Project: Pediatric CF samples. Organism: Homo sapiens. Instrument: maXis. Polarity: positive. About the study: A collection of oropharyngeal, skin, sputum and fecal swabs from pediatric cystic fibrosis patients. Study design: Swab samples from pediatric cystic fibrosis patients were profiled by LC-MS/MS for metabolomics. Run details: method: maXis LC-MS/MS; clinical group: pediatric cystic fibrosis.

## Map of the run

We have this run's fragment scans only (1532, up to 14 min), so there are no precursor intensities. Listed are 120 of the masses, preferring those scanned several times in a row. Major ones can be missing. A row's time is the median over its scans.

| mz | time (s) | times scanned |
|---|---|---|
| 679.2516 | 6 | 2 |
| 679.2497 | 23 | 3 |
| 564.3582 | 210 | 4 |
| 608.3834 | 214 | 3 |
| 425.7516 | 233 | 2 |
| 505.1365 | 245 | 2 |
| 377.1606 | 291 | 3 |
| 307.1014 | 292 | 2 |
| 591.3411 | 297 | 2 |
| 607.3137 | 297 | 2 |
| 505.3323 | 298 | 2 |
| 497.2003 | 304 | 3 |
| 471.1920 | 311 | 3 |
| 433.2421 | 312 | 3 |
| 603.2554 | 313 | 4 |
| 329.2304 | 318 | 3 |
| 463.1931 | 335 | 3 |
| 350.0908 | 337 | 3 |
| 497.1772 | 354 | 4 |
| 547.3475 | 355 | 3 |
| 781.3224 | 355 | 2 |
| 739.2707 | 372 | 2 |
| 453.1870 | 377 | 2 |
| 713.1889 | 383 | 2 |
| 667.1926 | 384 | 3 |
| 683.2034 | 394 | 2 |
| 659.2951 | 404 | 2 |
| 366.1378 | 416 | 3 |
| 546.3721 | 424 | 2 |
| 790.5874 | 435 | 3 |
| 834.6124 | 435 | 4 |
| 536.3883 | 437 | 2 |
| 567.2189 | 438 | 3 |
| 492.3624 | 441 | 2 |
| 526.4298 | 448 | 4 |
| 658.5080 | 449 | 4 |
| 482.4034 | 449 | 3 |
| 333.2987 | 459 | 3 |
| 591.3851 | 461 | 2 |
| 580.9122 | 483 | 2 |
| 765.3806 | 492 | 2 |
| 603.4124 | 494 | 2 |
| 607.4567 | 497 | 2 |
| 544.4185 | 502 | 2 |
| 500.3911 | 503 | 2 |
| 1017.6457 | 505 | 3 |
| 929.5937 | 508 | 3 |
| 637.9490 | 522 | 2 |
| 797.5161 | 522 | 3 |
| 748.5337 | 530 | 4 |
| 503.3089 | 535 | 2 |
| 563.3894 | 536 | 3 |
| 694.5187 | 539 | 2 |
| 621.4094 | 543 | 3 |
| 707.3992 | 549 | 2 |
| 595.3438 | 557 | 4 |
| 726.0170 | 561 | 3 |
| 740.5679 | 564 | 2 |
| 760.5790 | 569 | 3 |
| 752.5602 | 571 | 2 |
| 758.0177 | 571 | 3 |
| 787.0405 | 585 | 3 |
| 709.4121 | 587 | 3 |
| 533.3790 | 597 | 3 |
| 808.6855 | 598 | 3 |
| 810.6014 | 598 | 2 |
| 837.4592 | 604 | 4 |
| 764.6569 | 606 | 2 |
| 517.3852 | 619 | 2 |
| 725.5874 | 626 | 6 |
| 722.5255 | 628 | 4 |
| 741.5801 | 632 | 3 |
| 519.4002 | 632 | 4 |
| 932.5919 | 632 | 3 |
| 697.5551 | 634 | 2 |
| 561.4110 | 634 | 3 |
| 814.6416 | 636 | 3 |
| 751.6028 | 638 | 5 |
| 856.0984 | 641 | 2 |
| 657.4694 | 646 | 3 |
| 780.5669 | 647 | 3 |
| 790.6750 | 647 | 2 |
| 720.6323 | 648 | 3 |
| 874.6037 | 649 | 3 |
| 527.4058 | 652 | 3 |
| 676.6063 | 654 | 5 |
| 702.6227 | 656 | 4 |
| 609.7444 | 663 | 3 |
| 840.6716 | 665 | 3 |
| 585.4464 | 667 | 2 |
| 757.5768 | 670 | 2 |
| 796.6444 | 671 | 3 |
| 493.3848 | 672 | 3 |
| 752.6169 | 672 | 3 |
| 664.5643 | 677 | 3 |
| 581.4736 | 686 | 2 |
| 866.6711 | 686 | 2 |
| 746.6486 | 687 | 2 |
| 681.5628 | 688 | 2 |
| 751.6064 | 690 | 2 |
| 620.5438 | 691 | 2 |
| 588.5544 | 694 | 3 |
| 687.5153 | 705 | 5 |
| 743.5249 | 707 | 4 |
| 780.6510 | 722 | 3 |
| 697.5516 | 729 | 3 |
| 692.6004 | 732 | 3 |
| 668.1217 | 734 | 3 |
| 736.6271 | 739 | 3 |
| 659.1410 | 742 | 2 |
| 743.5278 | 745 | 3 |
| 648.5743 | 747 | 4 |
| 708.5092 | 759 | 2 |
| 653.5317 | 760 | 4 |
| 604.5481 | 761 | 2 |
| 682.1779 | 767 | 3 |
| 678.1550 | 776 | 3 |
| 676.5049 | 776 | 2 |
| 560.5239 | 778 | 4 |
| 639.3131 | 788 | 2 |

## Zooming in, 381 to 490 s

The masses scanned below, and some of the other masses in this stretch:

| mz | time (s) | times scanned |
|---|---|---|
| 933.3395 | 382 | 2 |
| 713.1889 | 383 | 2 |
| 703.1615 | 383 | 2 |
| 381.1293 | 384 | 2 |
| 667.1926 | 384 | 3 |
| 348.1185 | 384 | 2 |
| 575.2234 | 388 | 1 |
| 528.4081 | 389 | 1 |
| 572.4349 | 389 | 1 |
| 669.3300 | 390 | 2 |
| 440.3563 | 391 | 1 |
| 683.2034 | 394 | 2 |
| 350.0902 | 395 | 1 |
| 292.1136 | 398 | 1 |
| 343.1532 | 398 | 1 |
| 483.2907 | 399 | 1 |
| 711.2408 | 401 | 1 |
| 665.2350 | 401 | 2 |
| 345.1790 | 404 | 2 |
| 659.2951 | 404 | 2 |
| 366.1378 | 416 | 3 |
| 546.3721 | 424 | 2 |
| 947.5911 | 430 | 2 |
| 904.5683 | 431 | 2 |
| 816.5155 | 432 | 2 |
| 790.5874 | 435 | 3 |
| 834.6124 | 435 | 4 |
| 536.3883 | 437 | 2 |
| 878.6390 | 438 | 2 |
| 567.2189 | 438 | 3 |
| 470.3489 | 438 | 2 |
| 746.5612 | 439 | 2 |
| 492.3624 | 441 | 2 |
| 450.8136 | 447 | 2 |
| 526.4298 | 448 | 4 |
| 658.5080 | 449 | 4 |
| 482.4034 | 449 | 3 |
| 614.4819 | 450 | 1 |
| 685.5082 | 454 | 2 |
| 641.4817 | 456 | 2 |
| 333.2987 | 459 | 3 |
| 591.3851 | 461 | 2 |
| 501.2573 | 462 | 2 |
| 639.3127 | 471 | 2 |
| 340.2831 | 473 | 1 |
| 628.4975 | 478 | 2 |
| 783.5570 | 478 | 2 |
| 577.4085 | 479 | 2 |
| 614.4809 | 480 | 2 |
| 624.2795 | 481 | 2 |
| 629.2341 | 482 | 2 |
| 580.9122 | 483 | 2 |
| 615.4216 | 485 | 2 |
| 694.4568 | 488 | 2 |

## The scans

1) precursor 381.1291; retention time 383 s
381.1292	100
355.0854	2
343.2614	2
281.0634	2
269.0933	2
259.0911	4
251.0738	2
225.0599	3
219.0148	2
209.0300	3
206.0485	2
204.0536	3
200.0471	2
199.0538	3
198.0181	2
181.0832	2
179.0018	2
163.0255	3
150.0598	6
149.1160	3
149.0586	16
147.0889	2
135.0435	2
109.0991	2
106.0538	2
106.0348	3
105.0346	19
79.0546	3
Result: Tentative composition C20H22NaO6+.

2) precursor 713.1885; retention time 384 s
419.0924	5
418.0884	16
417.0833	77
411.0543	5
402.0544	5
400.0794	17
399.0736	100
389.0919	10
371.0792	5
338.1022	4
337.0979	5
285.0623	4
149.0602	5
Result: Ranked ion formulas (unconfirmed): C25H38N4O18P+, score 0.09. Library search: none.

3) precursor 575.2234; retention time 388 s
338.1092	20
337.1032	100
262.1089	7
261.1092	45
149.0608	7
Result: Tentative composition C31H36NaO9+. (p = 0.60).
Assigned peaks:
  337.1032 C18H18NaO5+
  261.1092 C13H18NaO4+

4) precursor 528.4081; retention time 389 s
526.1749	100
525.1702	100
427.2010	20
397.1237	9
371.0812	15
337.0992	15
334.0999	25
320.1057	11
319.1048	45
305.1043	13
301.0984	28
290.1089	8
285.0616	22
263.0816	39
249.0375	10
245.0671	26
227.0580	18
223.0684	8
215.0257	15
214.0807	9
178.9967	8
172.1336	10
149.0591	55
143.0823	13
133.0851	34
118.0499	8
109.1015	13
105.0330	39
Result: By mass alone: 172.1336 C9H18NO2+, 118.0499 C4H8NO3+, 109.1015 C8H13+. No formula scored well. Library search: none.

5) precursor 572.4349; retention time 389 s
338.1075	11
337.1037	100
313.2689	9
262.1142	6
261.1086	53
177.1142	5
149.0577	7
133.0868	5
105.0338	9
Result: Tentative composition C28H62NO10+. This spectrum alone may not be enough to confirm it. Some main peaks are unassigned, so the spectrum may be mixed.

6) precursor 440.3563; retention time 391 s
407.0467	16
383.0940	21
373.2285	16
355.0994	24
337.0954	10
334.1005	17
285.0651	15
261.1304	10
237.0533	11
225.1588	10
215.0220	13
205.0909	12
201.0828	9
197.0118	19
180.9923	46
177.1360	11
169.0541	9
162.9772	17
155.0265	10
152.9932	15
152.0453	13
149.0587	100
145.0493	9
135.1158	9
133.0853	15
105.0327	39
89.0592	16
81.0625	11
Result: By mass alone: 135.1158 C10H15+, 89.0592 C4H9O2+. Often a marker: 89.0592 (polyethylene glycol unit); isomers are possible. No formula scored well. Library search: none.

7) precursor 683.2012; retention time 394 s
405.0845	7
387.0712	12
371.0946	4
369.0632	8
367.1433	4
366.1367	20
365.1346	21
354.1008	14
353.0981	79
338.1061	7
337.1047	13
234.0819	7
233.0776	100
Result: Ranked ion formulas (unconfirmed): C38H32N2NaO9+, score 0.16. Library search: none.

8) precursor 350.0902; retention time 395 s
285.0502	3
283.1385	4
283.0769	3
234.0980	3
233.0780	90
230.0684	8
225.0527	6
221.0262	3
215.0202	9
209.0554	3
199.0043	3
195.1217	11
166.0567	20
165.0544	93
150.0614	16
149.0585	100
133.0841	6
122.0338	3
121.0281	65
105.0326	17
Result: No formula scored well. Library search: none.

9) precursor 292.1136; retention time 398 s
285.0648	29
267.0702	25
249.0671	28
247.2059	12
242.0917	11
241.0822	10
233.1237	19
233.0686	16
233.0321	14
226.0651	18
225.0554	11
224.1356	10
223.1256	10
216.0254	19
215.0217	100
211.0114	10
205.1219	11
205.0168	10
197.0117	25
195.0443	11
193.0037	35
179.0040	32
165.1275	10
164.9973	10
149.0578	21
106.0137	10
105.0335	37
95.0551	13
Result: By mass alone: 165.1275 C11H17O+. No formula scored well. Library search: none.

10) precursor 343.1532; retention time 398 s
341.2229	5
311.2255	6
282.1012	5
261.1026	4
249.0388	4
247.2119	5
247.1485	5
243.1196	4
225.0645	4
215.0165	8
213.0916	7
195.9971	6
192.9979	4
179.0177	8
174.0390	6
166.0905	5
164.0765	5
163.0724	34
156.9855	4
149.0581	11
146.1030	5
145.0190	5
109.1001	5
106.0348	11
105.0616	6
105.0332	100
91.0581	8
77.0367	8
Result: Likely Di(propylene glycol) dibenzoate, CC(COCC(C)OC(=O)c1ccccc1)OC(=O)c1ccccc1 or a close isomer (C20H22O5, [M+H]+). (p = 0.74).
Assigned peaks:
  247.1485 C19H19+ loss of CH4O5
  109.1001 C8H13+
  105.0332 C7H5O+
Candidates for C20H22O5 [M+H]+, with the chance of each:
  Di(propylene glycol) dibenzoate, CC(COCC(C)OC(=O)c1ccccc1)OC(=O)c1ccccc1: 0.31
  3-(2-benzoyloxypropoxy)propyl benzoate, CC(COCCCOC(=O)c1ccccc1)OC(=O)c1ccccc1: 0.13
  2-(2-benzoyloxypropoxy)propyl benzoate, CC(COC(=O)c1ccccc1)OCC(C)OC(=O)c1ccccc1: 0.12
  3-(3-benzoyloxypropoxy)propyl benzoate, O=C(OCCCOCCCOC(=O)c1ccccc1)c1ccccc1: 0.08
  not listed: 0.36

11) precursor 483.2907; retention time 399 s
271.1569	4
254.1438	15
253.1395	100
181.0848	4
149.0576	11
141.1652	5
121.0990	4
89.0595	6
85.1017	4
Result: Tentative composition C24H44NaO8+. Another ion of the same compound would help confirm this. (p = 0.71).
Assigned peaks:
  253.1395 C12H22NaO4+
  181.0848 C10H13O3+
  149.0576 C7H10NaO2+
  89.0595 C4H9O2+

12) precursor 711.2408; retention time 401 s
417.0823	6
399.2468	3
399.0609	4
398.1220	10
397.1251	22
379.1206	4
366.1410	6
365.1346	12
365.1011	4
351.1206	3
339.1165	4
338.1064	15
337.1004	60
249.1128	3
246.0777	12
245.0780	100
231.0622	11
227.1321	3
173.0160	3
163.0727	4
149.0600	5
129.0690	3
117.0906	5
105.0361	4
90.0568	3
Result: Tentative composition C38H40NaO12+. A better scan would help confirm this. (p = 0.76).
Assigned peaks:
  417.0823 C20H17O10+
  365.1346 C20H22NaO5+
  245.0780 C12H14NaO4+
  231.0622 C11H12NaO4+
  149.0600 C9H9O2+
  117.0906 C6H13O2+

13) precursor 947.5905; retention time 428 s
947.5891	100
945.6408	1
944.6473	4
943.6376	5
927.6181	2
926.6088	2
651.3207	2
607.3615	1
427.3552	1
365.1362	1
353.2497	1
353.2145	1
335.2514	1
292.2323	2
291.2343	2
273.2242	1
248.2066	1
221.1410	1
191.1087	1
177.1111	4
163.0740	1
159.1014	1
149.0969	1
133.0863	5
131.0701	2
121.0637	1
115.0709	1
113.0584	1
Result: By mass alone: 159.1014 C8H15O3+, 133.0863 C6H13O3+, 131.0701 C6H11O3+. Often a marker: 133.0863 (polyethylene glycol unit); isomers are possible. No formula scored well. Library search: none.

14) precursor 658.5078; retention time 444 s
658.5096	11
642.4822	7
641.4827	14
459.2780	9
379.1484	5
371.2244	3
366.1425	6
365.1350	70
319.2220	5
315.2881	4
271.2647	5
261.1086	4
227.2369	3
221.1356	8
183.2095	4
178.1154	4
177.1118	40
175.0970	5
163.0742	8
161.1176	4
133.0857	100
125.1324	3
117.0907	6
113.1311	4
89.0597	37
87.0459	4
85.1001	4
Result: Ion C33H72NO11+, likely [M+NH4]+ of C33H68O11; structure open. (p = 0.91).
Assigned peaks:
  658.5096 C33H72NO11+ (precursor)
  641.4827 C33H69O11+ loss of NH3
  459.2780 C20H43O11+
  315.2881 C19H39O3+
  177.1118 C8H17O4+
  163.0742 C10H11O2+
  161.1176 C8H17O3+
  133.0857 C6H13O3+
  117.0907 C6H13O2+
  89.0597 C4H9O2+
Candidates for C33H68O11 [M+NH4]+, with the chance of each:
  C13-Alcohol-10-ethoxylate, CCCCCCCCCCCCCOCCOCCOCCOCCOCCOCCOCCOCCOCCOCCO: 0.18
  CC(C)CCCCCCCCCCOCCOCCOCCOCCOCCOCCOCCOCCOCCOCCO: 0.07
  not listed: 0.75

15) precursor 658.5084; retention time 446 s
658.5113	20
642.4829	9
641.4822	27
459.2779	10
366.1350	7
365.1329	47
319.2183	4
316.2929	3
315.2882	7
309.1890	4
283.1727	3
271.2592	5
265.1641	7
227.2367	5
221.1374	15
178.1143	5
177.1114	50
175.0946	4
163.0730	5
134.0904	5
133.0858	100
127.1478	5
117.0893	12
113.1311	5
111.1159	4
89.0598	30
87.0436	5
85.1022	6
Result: Ion C33H72NO11+, likely [M+NH4]+ of C33H68O11; structure open. (p = 0.93).
Assigned peaks:
  658.5113 C33H72NO11+ (precursor)
  641.4822 C33H69O11+ loss of NH3
  459.2779 C20H43O11+
  315.2882 C19H39O3+
  265.1641 C12H25O6+
  227.2367 C15H31O+
  221.1374 C10H21O5+
  177.1114 C8H17O4+
  133.0858 C6H13O3+
  127.1478 C9H19+
  111.1159 C8H15+
  89.0598 C4H9O2+
  87.0436 C4H7O2+
Candidates for C33H68O11 [M+NH4]+, with the chance of each:
  C13-Alcohol-10-ethoxylate, CCCCCCCCCCCCCOCCOCCOCCOCCOCCOCCOCCOCCOCCOCCO: 0.18
  CC(C)CCCCCCCCCCOCCOCCOCCOCCOCCOCCOCCOCCOCCOCCO: 0.07
  not listed: 0.75

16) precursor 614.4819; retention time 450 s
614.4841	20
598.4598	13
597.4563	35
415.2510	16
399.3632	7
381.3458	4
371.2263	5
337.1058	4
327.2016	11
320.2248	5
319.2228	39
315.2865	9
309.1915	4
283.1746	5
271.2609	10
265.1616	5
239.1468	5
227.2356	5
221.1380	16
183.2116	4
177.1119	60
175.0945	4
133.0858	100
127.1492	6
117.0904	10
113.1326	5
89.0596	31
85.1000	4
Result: Ion C31H68NO10+, likely [M+NH4]+ of C31H64O10; structure open. (p = 0.98).
Assigned peaks:
  614.4841 C31H68NO10+ (precursor)
  597.4563 C31H65O10+ loss of NH3
  415.2510 C18H39O10+
  371.2263 C16H35O9+
  327.2016 C14H31O8+
  283.1746 C12H27O7+
  227.2356 C15H31O+
  221.1380 C10H21O5+
  177.1119 C8H17O4+
  133.0858 C6H13O3+
  117.0904 C6H13O2+
  113.1326 C8H17+
  89.0596 C4H9O2+
  85.1000 C6H13+
Candidates for C31H64O10 [M+NH4]+, with the chance of each:
  CCCCCCCCCCCCCOCCOCCOCCOCCOCCOCCOCCOCCOCCO: 0.16
  CC(C)CCCCCCCCCCOCCOCCOCCOCCOCCOCCOCCOCCOCCO: 0.05
  not listed: 0.79

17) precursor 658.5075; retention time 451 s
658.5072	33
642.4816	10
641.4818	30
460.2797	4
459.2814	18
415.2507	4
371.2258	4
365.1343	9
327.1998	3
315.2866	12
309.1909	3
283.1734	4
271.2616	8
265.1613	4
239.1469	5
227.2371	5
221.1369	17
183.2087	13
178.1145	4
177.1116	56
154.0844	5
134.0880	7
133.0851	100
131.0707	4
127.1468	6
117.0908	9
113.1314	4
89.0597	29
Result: Ion C33H72NO11+, likely [M+NH4]+ of C33H68O11; structure open. (p = 0.92). Class: Organooxygen compounds.
Assigned peaks:
  658.5072 C33H72NO11+ (precursor)
  641.4818 C33H69O11+ loss of NH3
  415.2507 C18H39O10+
  371.2258 C16H35O9+
  283.1734 C12H27O7+
  271.2616 C17H35O2+
  239.1469 C10H23O6+
  227.2371 C15H31O+
  221.1369 C10H21O5+
  177.1116 C8H17O4+
  133.0851 C6H13O3+
  131.0707 C6H11O3+
  117.0908 C6H13O2+
  89.0597 C4H9O2+
Candidates for C33H68O11 [M+NH4]+, with the chance of each:
  C13-Alcohol-10-ethoxylate, CCCCCCCCCCCCCOCCOCCOCCOCCOCCOCCOCCOCCOCCOCCO: 0.18
  CC(C)CCCCCCCCCCOCCOCCOCCOCCOCCOCCOCCOCCOCCOCCO: 0.07
  not listed: 0.75

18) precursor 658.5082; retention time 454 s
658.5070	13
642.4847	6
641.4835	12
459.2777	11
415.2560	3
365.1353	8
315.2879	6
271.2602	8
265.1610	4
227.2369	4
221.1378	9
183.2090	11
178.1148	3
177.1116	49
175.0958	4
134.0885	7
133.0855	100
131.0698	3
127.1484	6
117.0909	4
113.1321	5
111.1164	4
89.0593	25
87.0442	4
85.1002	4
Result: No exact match. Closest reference: Polidocanol, CCCCCCCCCCCCOCCOCCOCCOCCOCCOCCOCCOCCOCCO ([M+NH4]+ 600.4681), shifted by +58.0419 (+C3H6O). Ion C33H72NO11+, neutral C33H68O11. The scaffold is a hypothesis.
Assigned peaks:
  658.5070 C33H72NO11+ (precursor)
  641.4835 C33H69O11+ loss of NH3
  315.2879 C19H39O3+
  227.2369 C15H31O+
  221.1378 C10H21O5+
  177.1116 C8H17O4+
  175.0958 C8H15O4+
  133.0855 C6H13O3+
  131.0698 C6H11O3+
  127.1484 C9H19+
  117.0909 C6H13O2+
  113.1321 C8H17+
  111.1164 C8H15+
  89.0593 C4H9O2+
  87.0442 C4H7O2+
  85.1002 C6H13+

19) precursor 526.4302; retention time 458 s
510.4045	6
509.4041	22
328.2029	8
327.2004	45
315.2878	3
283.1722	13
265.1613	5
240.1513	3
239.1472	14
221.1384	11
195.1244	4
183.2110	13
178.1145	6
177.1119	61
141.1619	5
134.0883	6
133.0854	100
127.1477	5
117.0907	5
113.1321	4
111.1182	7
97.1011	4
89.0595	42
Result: Ion C27H60NO8+, likely [M+NH4]+ of C27H56O8; structure open. (p = 0.93).
Assigned peaks:
  509.4041 C27H57O8+ loss of NH3
  327.2004 C14H31O8+
  239.1472 C10H23O6+
  183.2110 C13H27+
  127.1477 C9H19+
  117.0907 C6H13O2+
  97.1011 C7H13+
Candidates for C27H56O8 [M+NH4]+, with the chance of each:
  CCCCCCCCCCCCCOCCOCCOCCOCCOCCOCCOCCO: 0.19
  CCCCCCCCCCCC(C)OCCOCCOCCOCCOCCOCCOCCO (in silico): 0.10
  not listed: 0.71

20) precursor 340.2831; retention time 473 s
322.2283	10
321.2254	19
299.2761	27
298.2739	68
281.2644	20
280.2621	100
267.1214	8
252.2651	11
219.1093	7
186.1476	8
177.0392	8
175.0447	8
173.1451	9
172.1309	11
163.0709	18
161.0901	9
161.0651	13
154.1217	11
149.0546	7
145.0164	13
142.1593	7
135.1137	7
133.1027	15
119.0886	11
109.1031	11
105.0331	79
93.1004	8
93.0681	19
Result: Ion formula C20H38NO3+; adduct and structure open. (p = 0.99).
Assigned peaks:
  298.2739 C18H36NO2+ loss of C2H2O
  280.2621 C18H34NO+ loss of C2H4O2
  186.1476 C10H20NO2+
  154.1217 C9H16NO+
  142.1593 C9H20N+
  105.0331 C7H5O+

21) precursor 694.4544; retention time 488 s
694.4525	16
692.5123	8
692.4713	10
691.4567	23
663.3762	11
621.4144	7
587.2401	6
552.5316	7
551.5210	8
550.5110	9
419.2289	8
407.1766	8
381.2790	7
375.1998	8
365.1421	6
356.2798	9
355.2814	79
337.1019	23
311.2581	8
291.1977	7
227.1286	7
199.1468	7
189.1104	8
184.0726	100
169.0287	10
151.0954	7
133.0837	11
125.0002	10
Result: No formula scored well. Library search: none.

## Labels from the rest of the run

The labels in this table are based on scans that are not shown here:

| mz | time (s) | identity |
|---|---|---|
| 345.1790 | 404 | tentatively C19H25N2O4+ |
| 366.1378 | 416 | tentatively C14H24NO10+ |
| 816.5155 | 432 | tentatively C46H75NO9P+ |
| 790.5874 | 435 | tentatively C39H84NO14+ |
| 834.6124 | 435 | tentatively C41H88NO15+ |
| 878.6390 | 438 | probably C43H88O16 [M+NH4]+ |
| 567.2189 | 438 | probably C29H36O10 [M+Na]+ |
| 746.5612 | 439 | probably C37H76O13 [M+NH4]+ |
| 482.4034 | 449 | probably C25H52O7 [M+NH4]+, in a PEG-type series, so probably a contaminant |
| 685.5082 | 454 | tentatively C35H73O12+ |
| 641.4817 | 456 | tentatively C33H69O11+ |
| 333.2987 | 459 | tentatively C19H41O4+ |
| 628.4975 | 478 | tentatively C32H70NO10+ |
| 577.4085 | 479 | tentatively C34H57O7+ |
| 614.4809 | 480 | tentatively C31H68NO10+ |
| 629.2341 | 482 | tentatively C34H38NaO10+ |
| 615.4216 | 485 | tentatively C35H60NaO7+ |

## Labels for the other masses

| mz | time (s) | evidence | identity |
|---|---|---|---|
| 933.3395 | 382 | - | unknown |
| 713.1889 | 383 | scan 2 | unknown |
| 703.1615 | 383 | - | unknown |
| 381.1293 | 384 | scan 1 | tentatively C20H22NaO6+ |
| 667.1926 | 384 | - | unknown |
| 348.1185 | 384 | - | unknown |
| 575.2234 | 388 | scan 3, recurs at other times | tentatively C31H36NaO9+ (perhaps background, or a peak's tail) |
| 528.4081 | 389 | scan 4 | unknown |
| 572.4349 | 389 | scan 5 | tentatively C28H62NO10+ (the spectrum may be mixed) |
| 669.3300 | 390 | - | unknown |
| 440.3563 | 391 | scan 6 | unknown |
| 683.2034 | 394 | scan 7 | unknown |
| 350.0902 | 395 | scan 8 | unknown |
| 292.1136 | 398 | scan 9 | unknown |
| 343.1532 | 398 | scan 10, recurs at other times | likely Di(propylene glycol) dibenzoate or an isomer, C20H22O5 [M+H]+, usually a lab contaminant (perhaps background, or a peak's tail) |
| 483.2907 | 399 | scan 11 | tentatively C24H44NaO8+ |
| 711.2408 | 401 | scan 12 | tentatively C38H40NaO12+ |
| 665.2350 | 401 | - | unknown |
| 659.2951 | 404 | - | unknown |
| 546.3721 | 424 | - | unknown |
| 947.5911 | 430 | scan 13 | unknown |
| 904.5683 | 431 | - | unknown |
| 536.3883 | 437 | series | likely an ethoxylated polymer, one of a series with steps of C2H4O |
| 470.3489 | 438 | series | likely an ethoxylated polymer, one of a series with steps of C2H4O |
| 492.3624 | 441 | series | likely an ethoxylated polymer, one of a series with steps of C2H4O |
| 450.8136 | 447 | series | likely an ethoxylated polymer, one of a series with steps of C2H4O |
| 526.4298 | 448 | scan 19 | probably C27H56O8 [M+NH4]+, in a PEG-type series, so probably a contaminant |
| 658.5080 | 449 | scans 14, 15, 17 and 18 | probably C33H68O11 [M+NH4]+, in a PEG-type series, so probably a contaminant |
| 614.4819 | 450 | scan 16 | probably C31H64O10 [M+NH4]+, in a PEG-type series, so probably a contaminant |
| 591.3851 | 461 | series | likely an ethoxylated polymer, one of a series with steps of C2H4O |
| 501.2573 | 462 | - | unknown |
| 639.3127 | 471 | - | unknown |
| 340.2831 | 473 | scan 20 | C20H38NO3+ |
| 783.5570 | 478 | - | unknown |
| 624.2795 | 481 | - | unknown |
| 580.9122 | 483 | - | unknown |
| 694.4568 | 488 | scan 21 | unknown |